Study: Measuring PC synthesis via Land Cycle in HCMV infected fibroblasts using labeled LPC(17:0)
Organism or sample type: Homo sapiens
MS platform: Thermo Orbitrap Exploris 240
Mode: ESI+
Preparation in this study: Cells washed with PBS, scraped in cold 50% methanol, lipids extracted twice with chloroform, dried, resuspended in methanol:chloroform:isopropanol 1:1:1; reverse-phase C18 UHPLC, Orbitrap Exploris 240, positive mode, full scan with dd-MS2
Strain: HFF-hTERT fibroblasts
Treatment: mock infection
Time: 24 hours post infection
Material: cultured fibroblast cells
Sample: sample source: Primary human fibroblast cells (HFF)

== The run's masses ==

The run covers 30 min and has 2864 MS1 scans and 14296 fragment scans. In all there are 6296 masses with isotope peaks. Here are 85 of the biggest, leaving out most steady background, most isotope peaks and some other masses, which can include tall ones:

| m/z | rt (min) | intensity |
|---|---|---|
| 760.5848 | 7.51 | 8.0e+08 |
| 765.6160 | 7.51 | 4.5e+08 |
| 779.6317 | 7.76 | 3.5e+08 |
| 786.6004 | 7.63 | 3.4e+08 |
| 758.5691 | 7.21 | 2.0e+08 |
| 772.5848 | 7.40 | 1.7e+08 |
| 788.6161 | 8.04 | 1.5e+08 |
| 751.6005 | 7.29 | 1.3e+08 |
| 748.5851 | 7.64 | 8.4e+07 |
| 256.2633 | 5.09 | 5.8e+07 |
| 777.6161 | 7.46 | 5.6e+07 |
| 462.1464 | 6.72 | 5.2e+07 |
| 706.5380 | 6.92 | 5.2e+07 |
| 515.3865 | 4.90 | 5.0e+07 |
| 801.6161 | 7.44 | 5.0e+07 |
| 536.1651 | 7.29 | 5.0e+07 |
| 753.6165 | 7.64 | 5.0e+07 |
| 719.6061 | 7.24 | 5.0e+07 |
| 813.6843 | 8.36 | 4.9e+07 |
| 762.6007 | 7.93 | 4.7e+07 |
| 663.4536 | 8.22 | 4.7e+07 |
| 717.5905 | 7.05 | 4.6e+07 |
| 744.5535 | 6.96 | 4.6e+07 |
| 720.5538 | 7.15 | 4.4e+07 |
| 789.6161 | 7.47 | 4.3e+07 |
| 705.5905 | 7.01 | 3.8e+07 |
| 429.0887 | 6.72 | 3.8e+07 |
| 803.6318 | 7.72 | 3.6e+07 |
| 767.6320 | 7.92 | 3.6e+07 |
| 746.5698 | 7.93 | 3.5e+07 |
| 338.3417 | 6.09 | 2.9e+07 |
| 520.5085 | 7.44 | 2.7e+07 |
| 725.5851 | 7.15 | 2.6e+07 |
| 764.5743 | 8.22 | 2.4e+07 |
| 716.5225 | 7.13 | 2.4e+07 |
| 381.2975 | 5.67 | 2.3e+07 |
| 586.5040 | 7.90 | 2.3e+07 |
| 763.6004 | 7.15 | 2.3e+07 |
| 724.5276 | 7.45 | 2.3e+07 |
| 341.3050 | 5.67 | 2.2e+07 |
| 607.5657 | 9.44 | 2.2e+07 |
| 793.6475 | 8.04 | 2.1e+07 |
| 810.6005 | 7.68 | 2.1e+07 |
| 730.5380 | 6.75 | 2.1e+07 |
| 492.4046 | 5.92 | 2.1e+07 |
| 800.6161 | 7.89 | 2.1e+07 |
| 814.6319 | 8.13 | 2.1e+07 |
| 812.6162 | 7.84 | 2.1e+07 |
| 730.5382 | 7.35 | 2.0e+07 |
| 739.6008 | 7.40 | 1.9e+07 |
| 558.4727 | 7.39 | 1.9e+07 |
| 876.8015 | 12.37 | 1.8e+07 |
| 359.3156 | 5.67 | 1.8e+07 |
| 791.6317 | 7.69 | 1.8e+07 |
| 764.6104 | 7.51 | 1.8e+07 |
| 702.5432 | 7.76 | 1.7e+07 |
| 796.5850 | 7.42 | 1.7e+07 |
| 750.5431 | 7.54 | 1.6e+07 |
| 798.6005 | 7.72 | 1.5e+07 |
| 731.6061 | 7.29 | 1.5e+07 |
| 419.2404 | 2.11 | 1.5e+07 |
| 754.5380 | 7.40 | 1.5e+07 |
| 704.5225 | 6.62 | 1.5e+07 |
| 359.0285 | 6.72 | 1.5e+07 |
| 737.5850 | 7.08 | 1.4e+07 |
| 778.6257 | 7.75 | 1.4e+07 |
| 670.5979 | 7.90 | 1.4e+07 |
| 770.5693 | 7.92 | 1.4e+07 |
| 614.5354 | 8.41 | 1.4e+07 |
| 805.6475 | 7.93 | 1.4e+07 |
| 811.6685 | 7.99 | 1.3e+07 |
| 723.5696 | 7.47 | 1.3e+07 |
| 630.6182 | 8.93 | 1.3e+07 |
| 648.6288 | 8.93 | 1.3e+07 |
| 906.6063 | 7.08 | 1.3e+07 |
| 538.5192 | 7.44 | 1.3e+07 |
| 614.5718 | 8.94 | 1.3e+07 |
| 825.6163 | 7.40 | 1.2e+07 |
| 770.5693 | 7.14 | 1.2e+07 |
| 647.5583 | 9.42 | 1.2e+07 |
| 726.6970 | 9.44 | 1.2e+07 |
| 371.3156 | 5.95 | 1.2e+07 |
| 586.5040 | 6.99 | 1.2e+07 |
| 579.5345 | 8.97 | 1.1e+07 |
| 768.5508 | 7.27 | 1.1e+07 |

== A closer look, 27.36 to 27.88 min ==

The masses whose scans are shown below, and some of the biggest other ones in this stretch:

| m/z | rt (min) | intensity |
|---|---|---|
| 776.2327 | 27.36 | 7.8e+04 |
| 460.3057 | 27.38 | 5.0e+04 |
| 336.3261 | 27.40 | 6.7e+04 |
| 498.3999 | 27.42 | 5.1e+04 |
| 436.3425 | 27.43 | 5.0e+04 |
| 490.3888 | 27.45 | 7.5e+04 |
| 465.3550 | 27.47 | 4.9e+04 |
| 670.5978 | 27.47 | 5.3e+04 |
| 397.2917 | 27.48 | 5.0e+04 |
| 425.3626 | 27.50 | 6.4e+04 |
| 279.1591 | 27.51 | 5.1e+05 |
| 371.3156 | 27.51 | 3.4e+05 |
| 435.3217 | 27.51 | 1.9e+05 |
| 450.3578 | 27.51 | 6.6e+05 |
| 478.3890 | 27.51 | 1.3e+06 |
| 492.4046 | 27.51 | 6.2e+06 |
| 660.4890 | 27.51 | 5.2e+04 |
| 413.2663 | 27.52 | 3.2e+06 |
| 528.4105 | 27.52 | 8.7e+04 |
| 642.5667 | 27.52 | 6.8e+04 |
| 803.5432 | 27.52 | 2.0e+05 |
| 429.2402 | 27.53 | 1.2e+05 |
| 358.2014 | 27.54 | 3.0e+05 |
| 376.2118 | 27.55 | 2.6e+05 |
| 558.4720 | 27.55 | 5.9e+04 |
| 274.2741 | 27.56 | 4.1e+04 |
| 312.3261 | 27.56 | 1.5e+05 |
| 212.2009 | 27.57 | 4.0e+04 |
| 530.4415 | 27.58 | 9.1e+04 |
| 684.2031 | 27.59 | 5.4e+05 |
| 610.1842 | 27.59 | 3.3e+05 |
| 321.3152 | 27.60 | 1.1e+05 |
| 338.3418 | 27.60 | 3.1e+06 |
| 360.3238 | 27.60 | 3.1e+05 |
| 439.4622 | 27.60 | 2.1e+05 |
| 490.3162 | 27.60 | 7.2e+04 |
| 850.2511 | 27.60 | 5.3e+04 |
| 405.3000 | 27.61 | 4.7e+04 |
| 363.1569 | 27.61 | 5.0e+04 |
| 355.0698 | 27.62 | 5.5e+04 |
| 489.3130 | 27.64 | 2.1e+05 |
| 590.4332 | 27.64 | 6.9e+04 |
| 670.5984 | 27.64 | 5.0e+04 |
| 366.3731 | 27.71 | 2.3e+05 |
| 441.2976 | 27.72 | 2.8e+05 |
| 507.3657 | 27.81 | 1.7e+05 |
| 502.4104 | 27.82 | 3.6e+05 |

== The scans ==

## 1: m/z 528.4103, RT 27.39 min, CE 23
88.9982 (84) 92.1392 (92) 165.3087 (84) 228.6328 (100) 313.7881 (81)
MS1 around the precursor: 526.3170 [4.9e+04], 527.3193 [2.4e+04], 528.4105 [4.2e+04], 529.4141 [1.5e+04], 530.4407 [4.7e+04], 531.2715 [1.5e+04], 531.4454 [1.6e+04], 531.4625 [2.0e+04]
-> Composition C26H58NO9+; not identified further. This scan alone may not settle the call. Some main peaks are unassigned, so the spectrum may be mixed.

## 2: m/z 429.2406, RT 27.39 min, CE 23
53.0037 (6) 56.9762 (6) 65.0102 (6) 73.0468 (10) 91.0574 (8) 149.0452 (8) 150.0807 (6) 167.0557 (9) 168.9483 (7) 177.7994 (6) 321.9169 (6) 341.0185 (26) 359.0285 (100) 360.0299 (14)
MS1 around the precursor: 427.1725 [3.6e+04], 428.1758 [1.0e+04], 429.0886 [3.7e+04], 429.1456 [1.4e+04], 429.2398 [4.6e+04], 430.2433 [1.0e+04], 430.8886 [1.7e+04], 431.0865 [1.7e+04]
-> Likely siloxane background ion. The spectrum may be mixed.

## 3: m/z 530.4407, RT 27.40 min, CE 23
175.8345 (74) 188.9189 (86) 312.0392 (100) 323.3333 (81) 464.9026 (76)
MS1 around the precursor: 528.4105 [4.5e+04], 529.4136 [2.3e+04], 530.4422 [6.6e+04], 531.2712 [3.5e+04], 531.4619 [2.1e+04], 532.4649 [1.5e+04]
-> Tentative composition C30H60NO6+. This scan alone may not settle the call. Some main peaks are unassigned, so the spectrum may be mixed.

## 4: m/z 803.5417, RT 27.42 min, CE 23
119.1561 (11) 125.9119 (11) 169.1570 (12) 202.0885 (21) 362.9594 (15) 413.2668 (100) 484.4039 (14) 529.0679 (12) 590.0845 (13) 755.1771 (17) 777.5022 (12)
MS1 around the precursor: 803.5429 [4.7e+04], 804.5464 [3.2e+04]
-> Tentative composition C48H76NaO8+. This scan alone may not settle the call.

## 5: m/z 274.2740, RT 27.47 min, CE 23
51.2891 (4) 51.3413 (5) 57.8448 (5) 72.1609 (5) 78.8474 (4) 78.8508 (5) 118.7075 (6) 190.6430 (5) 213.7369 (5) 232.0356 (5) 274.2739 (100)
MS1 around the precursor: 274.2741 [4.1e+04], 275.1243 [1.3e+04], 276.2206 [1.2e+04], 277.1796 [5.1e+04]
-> Tentative composition C16H36NO2+. This scan alone may not settle the call.

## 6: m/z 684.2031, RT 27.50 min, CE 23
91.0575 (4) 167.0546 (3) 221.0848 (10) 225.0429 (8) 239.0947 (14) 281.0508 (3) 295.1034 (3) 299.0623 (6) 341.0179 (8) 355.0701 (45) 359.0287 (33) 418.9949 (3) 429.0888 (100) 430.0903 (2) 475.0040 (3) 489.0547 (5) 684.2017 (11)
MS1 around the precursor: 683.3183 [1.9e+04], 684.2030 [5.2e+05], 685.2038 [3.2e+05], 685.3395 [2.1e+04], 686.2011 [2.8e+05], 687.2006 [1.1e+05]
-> Likely siloxane background ion.

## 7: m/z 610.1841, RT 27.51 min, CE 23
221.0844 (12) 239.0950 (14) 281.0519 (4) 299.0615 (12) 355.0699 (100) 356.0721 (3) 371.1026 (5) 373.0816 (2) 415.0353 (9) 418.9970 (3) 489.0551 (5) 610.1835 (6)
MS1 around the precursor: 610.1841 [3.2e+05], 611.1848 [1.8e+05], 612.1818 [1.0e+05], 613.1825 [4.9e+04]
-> Likely siloxane background ion.

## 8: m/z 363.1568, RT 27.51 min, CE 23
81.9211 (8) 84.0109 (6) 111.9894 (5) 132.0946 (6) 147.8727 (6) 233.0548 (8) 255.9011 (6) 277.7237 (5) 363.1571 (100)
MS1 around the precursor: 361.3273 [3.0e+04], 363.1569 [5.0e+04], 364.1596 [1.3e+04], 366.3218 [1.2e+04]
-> Tentative composition C21H24NaO4+. Another ion of the same compound would help confirm this.

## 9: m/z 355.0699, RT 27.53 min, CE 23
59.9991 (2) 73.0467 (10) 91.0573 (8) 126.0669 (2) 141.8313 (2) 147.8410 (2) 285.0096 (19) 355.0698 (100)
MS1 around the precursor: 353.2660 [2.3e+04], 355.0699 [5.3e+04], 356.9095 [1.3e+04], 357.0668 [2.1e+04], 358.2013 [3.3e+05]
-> Likely siloxane background ion.

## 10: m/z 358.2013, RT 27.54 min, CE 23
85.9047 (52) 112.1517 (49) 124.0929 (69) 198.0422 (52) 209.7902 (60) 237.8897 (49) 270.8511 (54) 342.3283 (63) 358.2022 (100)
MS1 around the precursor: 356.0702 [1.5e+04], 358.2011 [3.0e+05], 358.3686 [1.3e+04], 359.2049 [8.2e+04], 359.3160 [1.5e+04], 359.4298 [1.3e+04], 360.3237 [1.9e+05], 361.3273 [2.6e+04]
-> Composition C21H28NO4+; not identified further. This scan alone may not settle the call.

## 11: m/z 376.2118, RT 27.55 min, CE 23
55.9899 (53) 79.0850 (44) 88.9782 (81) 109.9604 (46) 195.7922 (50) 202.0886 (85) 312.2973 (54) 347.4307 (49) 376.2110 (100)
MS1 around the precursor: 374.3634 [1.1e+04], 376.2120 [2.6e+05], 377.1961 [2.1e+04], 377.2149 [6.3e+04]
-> Tentative composition C21H30NO5+. This scan alone may not settle the call. Some main peaks are unassigned, so the spectrum may be mixed.

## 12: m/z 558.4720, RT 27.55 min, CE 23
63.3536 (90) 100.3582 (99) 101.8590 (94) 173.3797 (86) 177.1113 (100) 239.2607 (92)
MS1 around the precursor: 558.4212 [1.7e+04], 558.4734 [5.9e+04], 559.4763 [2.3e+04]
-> Tentative composition C32H64NO6+. This scan alone may not settle the call. Some main peaks are unassigned, so the spectrum may be mixed.

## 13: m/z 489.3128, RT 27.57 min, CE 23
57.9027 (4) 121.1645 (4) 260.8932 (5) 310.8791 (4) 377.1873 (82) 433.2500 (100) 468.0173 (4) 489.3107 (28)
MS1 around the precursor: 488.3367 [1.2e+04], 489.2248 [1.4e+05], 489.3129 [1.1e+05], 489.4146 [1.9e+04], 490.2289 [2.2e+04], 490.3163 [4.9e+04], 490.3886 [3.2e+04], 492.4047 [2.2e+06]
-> Tentative composition C29H46O4P+. This scan alone may not settle the call. The spectrum may be mixed.
Peak formulas, by exact mass:
- 489.3107 C29H46O4P+ (precursor)
- 433.2500 C25H38O4P+ (loss of C4H8)
- 377.1873 C21H30O4P+

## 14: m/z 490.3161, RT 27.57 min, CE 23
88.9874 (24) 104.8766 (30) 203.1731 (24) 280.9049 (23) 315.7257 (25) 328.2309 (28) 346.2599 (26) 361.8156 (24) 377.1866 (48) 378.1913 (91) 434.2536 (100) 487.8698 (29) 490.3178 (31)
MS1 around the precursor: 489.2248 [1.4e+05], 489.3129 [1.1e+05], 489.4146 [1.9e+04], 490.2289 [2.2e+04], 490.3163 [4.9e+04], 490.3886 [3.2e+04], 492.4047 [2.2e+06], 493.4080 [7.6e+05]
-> Tentative composition C29H46O4P+. What was isolated is the M+1 isotope of that ion. The spectrum may be mixed.

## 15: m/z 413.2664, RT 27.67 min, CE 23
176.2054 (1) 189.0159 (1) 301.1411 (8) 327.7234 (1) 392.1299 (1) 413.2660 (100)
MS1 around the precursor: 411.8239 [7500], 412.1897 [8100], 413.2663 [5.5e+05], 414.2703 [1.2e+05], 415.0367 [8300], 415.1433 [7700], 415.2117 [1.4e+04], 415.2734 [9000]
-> Tentatively Diisooctyl phthalate, CC(C)CCCCCOC(=O)c1ccccc1C(=O)OCCCCCC(C)C or a related isomer (C24H38O4, [M+Na]+). Class: Benzene and substituted derivatives.
Peak formulas, by exact mass:
- 413.2660 C24H38NaO4+ (precursor)
- 301.1411 C16H22NaO4+
- 189.0159 C8H6NaO4+

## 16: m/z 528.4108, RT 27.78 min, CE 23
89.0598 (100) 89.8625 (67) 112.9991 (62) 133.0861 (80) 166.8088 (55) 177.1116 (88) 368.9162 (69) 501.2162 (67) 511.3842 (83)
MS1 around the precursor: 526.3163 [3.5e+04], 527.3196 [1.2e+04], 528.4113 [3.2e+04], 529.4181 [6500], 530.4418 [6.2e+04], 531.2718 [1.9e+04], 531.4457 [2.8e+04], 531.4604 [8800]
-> Tentatively CCCCCCCCCCOCCOCCOCCOCCOCCOCCOCCOCCO or a related isomer (C26H54O9, [M+NH4]+).
Peak formulas, by exact mass:
- 511.3842 C26H55O9+ (loss of NH3)
- 177.1116 C8H17O4+
- 133.0861 C6H13O3+
- 89.0598 C4H9O2+

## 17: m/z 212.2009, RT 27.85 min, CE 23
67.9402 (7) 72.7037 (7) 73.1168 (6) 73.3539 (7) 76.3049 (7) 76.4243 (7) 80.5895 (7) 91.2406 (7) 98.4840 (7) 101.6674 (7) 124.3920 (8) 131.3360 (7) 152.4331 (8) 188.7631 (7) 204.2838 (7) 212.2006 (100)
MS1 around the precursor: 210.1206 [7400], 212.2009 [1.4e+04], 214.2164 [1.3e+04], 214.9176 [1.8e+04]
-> Tentative composition C13H26NO+. May be an in-source fragment.

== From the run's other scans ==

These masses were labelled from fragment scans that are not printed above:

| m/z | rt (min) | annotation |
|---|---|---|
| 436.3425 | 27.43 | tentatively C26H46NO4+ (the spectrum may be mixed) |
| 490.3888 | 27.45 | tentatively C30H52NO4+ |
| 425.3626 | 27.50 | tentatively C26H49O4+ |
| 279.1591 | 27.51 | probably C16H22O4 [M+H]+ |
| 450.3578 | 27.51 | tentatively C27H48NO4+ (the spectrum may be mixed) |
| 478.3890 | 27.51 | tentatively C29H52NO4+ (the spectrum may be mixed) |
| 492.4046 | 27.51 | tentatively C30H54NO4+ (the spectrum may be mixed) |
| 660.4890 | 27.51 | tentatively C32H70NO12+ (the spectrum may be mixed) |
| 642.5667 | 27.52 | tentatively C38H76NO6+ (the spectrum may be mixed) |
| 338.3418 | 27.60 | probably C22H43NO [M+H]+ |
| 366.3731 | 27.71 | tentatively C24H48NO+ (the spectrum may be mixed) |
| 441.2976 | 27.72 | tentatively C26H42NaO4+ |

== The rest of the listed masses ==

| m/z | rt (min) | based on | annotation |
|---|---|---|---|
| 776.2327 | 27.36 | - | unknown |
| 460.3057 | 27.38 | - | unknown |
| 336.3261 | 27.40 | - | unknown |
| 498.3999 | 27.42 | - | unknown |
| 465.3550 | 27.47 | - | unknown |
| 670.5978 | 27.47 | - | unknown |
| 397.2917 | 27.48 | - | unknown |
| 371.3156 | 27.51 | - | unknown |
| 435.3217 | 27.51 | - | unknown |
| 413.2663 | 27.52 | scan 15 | tentatively Diisooctyl phthalate or an isomer, C24H38O4 [M+Na]+, usually a lab contaminant |
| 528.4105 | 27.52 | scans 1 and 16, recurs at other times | tentatively CCCCCCCCCCOCCOCCOCCOCCOCCOCCOCCOCCO or an isomer, C26H54O9 [M+NH4]+, usually a lab contaminant (perhaps background, or a peak's tail) |
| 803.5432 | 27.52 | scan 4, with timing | probably [2M+Na]+ of the molecule that gives 413.2663 (tentatively Diisooctyl phthalate or an isomer), usually a lab contaminant |
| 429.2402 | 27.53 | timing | probably [M+K]+ of the molecule that gives 413.2663 (tentatively Diisooctyl phthalate or an isomer), usually a lab contaminant |
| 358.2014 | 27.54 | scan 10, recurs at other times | probably C21H28NO4+ (perhaps background, or a peak's tail) |
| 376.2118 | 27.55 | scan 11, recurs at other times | tentatively C21H30NO5+ (the spectrum may be mixed) (perhaps background, or a peak's tail) |
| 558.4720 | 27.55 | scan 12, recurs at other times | tentatively C32H64NO6+ (the spectrum may be mixed) (perhaps background, or a peak's tail) |
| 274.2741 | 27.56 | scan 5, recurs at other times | tentatively C16H36NO2+ (perhaps background, or a peak's tail) |
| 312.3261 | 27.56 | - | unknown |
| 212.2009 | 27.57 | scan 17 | tentatively C13H26NO+ |
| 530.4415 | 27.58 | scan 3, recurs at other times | tentatively C30H60NO6+ (the spectrum may be mixed) (perhaps background, or a peak's tail) |
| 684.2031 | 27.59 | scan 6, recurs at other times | probably a siloxane background ion (perhaps background, or a peak's tail) |
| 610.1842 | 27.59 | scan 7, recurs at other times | probably a siloxane background ion (perhaps background, or a peak's tail) |
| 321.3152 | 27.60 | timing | probably [M+H-NH3]+ of the molecule that gives 338.3418 (C22H43NO) |
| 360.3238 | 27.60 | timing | probably [M+Na]+ of the molecule that gives 338.3418 (C22H43NO) |
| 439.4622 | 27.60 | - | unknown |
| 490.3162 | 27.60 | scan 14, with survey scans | probably an isotope peak of 489.3130 |
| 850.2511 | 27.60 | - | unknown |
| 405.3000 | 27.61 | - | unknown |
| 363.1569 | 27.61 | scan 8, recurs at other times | tentatively C21H24NaO4+ (perhaps background, or a peak's tail) |
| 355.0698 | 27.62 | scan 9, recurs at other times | probably a siloxane background ion (perhaps background, or a peak's tail) |
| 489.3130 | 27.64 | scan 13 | tentatively C29H46O4P+ (the spectrum may be mixed) |
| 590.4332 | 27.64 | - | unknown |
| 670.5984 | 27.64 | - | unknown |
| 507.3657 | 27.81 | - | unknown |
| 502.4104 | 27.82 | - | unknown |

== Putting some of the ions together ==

- At 27.52 min, 3 masses probably come from one molecule, tentatively Diisooctyl phthalate or an isomer (C24H38O4), usually a lab contaminant: 413.2663 [M+Na]+, 429.2402 [M+K]+ and 803.5432 [2M+Na]+.
- At 27.60 min, 3 masses probably come from one molecule, C22H43NO: 338.3418 [M+H]+, 360.3238 [M+Na]+ and 321.3152 [M+H-NH3]+.